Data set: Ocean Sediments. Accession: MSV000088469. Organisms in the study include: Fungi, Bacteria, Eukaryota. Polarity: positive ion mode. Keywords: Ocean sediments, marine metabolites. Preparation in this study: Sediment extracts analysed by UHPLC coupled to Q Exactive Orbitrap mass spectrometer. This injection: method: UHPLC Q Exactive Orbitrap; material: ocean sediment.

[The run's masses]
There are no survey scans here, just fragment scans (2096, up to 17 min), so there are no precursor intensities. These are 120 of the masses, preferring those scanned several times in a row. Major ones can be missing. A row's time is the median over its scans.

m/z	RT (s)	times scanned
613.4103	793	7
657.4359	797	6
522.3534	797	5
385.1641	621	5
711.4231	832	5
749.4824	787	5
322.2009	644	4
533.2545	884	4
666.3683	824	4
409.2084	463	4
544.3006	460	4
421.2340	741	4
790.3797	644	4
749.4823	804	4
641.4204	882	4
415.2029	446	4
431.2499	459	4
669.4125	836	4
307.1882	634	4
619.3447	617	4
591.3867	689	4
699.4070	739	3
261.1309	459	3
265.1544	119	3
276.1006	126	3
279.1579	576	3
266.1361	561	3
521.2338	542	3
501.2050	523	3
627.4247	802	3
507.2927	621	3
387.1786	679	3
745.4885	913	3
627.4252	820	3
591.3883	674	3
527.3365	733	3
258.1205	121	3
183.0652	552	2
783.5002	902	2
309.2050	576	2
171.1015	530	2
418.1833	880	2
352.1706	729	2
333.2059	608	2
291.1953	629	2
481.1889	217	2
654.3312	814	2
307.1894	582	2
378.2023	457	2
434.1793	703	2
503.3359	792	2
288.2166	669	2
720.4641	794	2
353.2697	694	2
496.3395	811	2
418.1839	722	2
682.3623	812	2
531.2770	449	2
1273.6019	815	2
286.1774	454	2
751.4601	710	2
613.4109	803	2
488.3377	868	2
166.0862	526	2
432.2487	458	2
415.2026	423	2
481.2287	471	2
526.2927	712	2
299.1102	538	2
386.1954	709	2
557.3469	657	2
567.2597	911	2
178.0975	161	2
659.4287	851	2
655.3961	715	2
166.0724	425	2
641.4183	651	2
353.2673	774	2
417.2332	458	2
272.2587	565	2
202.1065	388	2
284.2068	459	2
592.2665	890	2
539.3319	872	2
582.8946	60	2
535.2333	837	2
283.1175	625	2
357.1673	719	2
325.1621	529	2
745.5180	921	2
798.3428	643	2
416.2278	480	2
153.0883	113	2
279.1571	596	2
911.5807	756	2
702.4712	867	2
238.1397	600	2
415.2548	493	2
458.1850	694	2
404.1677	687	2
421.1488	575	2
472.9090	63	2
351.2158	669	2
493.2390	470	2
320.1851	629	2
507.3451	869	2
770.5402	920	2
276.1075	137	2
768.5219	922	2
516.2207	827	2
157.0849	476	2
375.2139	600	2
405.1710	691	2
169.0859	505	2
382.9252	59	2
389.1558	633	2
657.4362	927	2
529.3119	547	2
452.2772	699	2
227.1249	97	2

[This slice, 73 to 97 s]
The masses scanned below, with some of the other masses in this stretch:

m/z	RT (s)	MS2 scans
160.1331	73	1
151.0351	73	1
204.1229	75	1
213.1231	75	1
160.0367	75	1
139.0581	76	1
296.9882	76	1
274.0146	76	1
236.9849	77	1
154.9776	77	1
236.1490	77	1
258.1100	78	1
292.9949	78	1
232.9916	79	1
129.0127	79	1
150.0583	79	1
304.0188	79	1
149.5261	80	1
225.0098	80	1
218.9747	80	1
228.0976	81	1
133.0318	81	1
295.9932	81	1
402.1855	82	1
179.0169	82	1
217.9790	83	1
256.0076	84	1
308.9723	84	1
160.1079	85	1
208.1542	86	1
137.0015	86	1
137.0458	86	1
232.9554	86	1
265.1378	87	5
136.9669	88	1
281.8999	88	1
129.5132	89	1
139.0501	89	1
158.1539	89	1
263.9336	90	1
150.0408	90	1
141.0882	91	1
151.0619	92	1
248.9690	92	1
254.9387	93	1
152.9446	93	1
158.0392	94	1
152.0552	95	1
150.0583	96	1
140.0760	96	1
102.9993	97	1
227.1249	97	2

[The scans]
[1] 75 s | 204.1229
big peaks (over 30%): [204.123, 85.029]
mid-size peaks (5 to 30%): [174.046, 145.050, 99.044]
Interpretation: Ion formula C9H18NO4+; adduct and structure open. Class: Carboxylic acids and derivatives.
Fragment ions: 204.123: C9H18NO4+ (precursor); 145.050: C6H9O4+ (loss of C3H9N); 99.044: C5H7O2+; 85.029: C4H5O2+

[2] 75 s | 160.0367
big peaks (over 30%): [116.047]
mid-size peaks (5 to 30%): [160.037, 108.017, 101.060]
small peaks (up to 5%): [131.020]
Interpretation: Likely formula C7H7NO2 ([M+Na]+, ion C7H7NNaO2+).
Fragment ions: 160.037: C7H7NNaO2+ (precursor); 116.047: C6H7NNa+ (loss of CO2)
Possible structures for C7H7NO2 [M+Na]+ (probability): 2-Pyridylacetic acid, O=C(O)Cc1ccccn1: 7%; phenylcarbamic acid, O=C(O)Nc1ccccc1: 5%; not listed: 88%

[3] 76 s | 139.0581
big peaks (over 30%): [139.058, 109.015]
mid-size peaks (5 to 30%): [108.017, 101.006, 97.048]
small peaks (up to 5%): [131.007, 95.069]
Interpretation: Ion formula C7H8NO2+; adduct and structure open. The selected precursor is its M+1 isotope peak.

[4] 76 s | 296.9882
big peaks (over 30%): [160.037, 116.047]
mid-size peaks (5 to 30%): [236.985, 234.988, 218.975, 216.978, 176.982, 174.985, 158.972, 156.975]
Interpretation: Reads as inorganic or metal-containing ion.

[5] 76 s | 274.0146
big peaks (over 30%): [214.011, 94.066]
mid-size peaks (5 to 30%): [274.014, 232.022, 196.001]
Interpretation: By mass alone: 94.066 C6H8N+. Candidate ion formulas, none certain: C11H9NNaO4S+ 0.20; C6H13NO7PS+ 0.09.

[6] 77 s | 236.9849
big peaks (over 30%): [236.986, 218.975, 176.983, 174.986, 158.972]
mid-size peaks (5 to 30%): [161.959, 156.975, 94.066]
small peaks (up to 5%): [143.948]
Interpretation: Reads as inorganic or metal-containing ion.

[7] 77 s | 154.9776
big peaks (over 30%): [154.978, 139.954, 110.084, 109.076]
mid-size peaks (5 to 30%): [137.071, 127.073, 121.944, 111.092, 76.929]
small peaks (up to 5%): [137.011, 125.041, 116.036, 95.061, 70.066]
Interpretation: No confident match or formula.

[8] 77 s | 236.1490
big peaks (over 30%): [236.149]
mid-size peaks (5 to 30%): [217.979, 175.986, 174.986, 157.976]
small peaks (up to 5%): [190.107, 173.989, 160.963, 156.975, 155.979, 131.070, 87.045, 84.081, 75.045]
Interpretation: Ion formula probably C10H22NO5+. The call may need more than this one scan.

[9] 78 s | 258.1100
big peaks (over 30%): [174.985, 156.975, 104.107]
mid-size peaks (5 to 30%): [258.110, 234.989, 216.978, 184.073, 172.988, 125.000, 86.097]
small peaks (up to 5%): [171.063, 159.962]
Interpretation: Ion formula C8H21NO6P+; adduct and structure open.

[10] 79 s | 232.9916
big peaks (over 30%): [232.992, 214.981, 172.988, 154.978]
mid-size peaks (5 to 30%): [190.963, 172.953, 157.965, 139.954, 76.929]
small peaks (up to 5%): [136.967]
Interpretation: Reads as inorganic or metal-containing ion.

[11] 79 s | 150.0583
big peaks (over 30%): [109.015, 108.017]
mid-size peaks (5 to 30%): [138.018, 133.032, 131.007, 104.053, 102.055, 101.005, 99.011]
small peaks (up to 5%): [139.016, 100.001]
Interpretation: Ion formula C5H12NO2S+; adduct and structure open. Some main peaks are unassigned, so the spectrum may be mixed.

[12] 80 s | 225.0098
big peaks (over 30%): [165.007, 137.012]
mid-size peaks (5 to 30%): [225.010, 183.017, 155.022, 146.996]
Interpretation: Ion formula probably C7H10KN2O2S+.
Fragment ions: 225.010: C7H10KN2O2S+ (precursor); 165.007: C5H6KN2O2+ (loss of C2H4S); 155.022: C4H8KN2O2+ (loss of C3H2S); 146.996: C5H4KN2O+ (loss of C2H6OS); 137.012: C4H6KN2O+ (loss of C3H4OS)

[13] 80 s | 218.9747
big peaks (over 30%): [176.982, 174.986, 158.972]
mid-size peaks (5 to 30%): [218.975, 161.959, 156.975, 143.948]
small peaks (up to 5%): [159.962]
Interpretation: Reads as inorganic or metal-containing ion.

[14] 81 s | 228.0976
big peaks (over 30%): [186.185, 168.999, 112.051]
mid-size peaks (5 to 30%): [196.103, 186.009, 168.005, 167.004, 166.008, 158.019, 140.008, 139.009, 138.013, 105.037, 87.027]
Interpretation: Ion formula C9H14N3O4+; adduct and structure open. This scan alone may not settle the call. Some main peaks are unassigned, so the spectrum may be mixed.

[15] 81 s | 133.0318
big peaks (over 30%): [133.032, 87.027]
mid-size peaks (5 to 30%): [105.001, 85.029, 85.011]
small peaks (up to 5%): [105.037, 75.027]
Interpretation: Ion formula C5H9O2S+; adduct and structure open.
Fragment ions: 133.032: C5H9O2S+ (precursor); 105.037: C4H9OS+ (loss of CO); 105.001: C3H5O2S+ (loss of C2H4); 87.027: C4H7S+ (loss of CH2O2); 85.029: C4H5O2+ (loss of CH4S); 85.011: C4H5S+ (loss of CH4O2); 75.027: C3H7S+ (loss of C2H2O2)

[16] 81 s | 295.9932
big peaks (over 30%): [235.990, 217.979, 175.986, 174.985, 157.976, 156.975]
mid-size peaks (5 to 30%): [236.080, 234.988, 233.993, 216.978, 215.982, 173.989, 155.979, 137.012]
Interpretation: Reads as inorganic or metal-containing ion.

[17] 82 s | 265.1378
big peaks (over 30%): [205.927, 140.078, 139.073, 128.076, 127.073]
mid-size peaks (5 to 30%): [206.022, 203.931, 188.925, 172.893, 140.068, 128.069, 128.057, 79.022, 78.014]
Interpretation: [M+H]+ of C7H12N12; best candidate, uncertain: Nc1nc(N)nc(NCNc2nc(N)nc(N)n2)n1.
Possible structures for C7H12N12 [M+H]+ (probability): Nc1nc(N)nc(NCNc2nc(N)nc(N)n2)n1: 63%; not listed: 37%

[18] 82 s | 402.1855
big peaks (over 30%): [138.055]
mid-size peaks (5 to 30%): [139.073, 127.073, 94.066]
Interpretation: By mass alone: 138.055 C7H8NO2+, 94.066 C6H8N+.

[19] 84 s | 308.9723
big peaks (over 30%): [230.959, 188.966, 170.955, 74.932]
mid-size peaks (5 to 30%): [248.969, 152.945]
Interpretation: Reads as inorganic or metal-containing ion.

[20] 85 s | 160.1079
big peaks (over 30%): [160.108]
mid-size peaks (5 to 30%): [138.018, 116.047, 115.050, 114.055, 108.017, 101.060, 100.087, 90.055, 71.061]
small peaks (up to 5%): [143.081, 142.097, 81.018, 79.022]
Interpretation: Likely formula C6H13N3O2 ([M+H]+, ion C6H14N3O2+).
Fragment ions: 160.108: C6H14N3O2+ (precursor); 143.081: C6H11N2O2+ (loss of NH3); 142.097: C6H12N3O+ (loss of H2O); 115.050: C4H7N2O2+ (loss of C2H7N); 114.055: C5H8NO2+ (loss of CH6N2); 101.060: C5H9O2+ (loss of CH5N3); 100.087: C4H10N3+ (loss of C2H4O2); 90.055: C3H8NO2+ (loss of C3H6N2); 71.061: C3H7N2+ (loss of C3H7NO2)

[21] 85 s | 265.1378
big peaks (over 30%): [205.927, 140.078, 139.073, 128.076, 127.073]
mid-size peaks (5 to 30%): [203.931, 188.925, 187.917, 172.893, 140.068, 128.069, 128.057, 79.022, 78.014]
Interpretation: [M+H]+ of C7H12N12; best candidate, uncertain: Nc1nc(N)nc(NCNc2nc(N)nc(N)n2)n1.

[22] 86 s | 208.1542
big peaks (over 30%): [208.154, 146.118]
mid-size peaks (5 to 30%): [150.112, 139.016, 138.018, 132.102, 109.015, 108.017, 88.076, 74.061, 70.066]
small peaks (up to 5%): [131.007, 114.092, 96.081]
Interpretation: Ion formula C9H22NO4+; adduct and structure open.
Fragment ions: 208.154: C9H22NO4+ (precursor); 150.112: C6H16NO3+ (loss of C3H6O); 146.118: C7H16NO2+ (loss of C2H6O2); 132.102: C6H14NO2+ (loss of C3H8O2); 114.092: C6H12NO+; 96.081: C6H10N+; 88.076: C4H10NO+; 74.061: C3H8NO+; 70.066: C4H8N+
Possible structures for C9H22NO4 [M]+ (probability): tris(2-hydroxyethyl)-(2-hydroxypropyl)azanium, CC(O)C[N+](CCO)(CCO)CCO: 19%; not listed: 81%

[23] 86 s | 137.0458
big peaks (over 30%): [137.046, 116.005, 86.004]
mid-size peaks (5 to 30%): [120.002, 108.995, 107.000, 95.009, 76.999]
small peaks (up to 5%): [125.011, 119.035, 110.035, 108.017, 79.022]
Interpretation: Likely formula C5H4N4O ([M+H]+, ion C5H5N4O+). Some main peaks are unassigned, so the spectrum may be mixed.

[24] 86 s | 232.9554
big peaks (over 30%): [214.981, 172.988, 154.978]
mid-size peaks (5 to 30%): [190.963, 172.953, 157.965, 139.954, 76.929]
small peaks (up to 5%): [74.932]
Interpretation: Reads as inorganic or metal-containing ion.

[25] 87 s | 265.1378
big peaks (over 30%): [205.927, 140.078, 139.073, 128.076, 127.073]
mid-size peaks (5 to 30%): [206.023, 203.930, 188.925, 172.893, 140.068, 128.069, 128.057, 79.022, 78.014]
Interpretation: [M+H]+ of C7H12N12; best candidate, uncertain: Nc1nc(N)nc(NCNc2nc(N)nc(N)n2)n1. Some main peaks are unassigned, so the spectrum may be mixed.

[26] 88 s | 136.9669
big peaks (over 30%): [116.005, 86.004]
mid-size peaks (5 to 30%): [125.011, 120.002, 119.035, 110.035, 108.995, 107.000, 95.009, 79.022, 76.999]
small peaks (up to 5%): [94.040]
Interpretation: No annotation.

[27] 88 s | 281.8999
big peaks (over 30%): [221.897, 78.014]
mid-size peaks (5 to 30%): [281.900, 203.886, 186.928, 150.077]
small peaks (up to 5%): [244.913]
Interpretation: Reads as inorganic or metal-containing ion.

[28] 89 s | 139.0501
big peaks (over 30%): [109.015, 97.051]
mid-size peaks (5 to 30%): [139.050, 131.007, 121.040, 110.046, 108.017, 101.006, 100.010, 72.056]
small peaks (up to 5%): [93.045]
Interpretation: [M+H]+ of C6H6N2O2; best candidate, uncertain: Urocanic acid, O=C(O)C=Cc1cnc[nH]1.
Fragment ions: 139.050: C6H7N2O2+ (precursor); 121.040: C6H5N2O+ (loss of H2O); 109.015: C5H3NO2+•; 93.045: C5H5N2+ (loss of CH2O2)
Possible structures for C6H6N2O2 [M+H]+ (probability): Urocanic acid, O=C(O)C=Cc1cnc[nH]1: 51%; 2-aminonicotinic acid, Nc1ncccc1C(=O)O: 4%; not listed: 45%

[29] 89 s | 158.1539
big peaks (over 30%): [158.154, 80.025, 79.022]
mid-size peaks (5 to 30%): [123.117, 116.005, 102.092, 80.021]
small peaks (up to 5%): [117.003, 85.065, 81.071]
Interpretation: Likely formula C9H19NO ([M+H]+, ion C9H20NO+).

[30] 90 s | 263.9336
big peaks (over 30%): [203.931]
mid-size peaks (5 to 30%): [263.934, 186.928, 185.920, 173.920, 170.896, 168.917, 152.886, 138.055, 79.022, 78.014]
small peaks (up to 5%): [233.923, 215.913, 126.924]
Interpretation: Reads as inorganic or metal-containing ion.

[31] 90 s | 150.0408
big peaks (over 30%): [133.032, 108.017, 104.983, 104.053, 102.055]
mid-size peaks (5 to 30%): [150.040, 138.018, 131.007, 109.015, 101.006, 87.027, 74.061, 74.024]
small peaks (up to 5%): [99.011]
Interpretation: Mass differences fit C2H7N to 104.983. By mass alone: 102.055 C4H8NO2+, 74.061 C3H8NO+, 74.024 C2H4NO2+.

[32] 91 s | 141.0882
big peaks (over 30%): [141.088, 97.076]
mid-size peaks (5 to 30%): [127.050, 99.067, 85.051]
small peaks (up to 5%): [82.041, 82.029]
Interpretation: By mass alone: 99.067 C3H7N4+, 97.076 C5H9N2+, 82.041 C3H4N3+.

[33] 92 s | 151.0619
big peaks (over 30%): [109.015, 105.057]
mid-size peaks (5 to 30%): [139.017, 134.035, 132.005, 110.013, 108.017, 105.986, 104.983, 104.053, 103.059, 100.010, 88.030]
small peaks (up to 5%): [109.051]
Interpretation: Mass differences fit NH3 to 134.035, C3H6 to 109.015, CH2O2 to 105.057, CH4S to 103.059.

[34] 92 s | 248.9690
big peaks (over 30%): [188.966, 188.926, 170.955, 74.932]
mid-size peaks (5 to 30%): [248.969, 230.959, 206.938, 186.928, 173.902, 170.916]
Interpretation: Reads as inorganic or metal-containing ion.

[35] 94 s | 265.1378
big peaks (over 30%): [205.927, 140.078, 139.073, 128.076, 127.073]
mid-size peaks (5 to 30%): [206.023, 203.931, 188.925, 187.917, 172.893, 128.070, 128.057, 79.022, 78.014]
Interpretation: [M+H]+ of C7H12N12; best candidate, uncertain: Nc1nc(N)nc(NCNc2nc(N)nc(N)n2)n1. Some main peaks are unassigned, so the spectrum may be mixed.

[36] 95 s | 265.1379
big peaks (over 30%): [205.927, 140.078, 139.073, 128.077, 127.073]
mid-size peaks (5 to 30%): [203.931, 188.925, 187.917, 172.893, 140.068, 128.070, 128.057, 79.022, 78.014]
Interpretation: [M+H]+ of C7H12N12; best candidate, uncertain: Nc1nc(N)nc(NCNc2nc(N)nc(N)n2)n1. Some main peaks are unassigned, so the spectrum may be mixed.

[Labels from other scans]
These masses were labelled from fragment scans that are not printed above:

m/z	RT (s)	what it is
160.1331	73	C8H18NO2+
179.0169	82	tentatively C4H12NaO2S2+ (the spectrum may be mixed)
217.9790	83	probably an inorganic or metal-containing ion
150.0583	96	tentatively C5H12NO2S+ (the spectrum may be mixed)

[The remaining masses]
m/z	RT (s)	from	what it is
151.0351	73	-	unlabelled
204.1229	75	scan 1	C9H18NO4+
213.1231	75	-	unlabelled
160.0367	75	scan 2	probably C7H7NO2 [M+Na]+
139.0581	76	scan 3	perhaps an isotope peak of C7H8NO2+
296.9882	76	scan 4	probably an inorganic or metal-containing ion
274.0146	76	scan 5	unlabelled
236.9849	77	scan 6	probably an inorganic or metal-containing ion
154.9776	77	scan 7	unlabelled
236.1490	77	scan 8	tentatively C10H22NO5+
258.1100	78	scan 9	probably C8H21NO6P+
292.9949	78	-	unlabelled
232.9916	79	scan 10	probably an inorganic or metal-containing ion
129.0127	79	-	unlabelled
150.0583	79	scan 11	probably C5H12NO2S+ (the spectrum may be mixed)
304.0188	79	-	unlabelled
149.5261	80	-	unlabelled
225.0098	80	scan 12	tentatively C7H10KN2O2S+
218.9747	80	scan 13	probably an inorganic or metal-containing ion
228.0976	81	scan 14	probably C9H14N3O4+ (the spectrum may be mixed)
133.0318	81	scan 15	C5H9O2S+
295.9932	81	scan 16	probably an inorganic or metal-containing ion
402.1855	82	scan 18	unlabelled
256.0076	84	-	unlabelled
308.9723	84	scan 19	probably an inorganic or metal-containing ion
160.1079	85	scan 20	probably C6H13N3O2 [M+H]+
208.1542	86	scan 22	C9H22NO4+
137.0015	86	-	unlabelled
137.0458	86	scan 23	probably C5H4N4O [M+H]+ (the spectrum may be mixed)
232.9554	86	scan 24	probably an inorganic or metal-containing ion
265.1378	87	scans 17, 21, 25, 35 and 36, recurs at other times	tentatively Nc1nc(N)nc(NCNc2nc(N)nc(N)n2)n1, C7H12N12 [M+H]+, usually a lab contaminant (perhaps background, or a peak's tail)
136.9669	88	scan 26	unlabelled
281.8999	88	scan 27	probably an inorganic or metal-containing ion
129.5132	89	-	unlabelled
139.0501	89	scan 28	tentatively Urocanic acid, C6H6N2O2 [M+H]+
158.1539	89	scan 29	probably C9H19NO [M+H]+
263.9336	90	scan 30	probably an inorganic or metal-containing ion
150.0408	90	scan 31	unlabelled
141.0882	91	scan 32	unlabelled
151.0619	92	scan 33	unlabelled
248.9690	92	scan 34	probably an inorganic or metal-containing ion
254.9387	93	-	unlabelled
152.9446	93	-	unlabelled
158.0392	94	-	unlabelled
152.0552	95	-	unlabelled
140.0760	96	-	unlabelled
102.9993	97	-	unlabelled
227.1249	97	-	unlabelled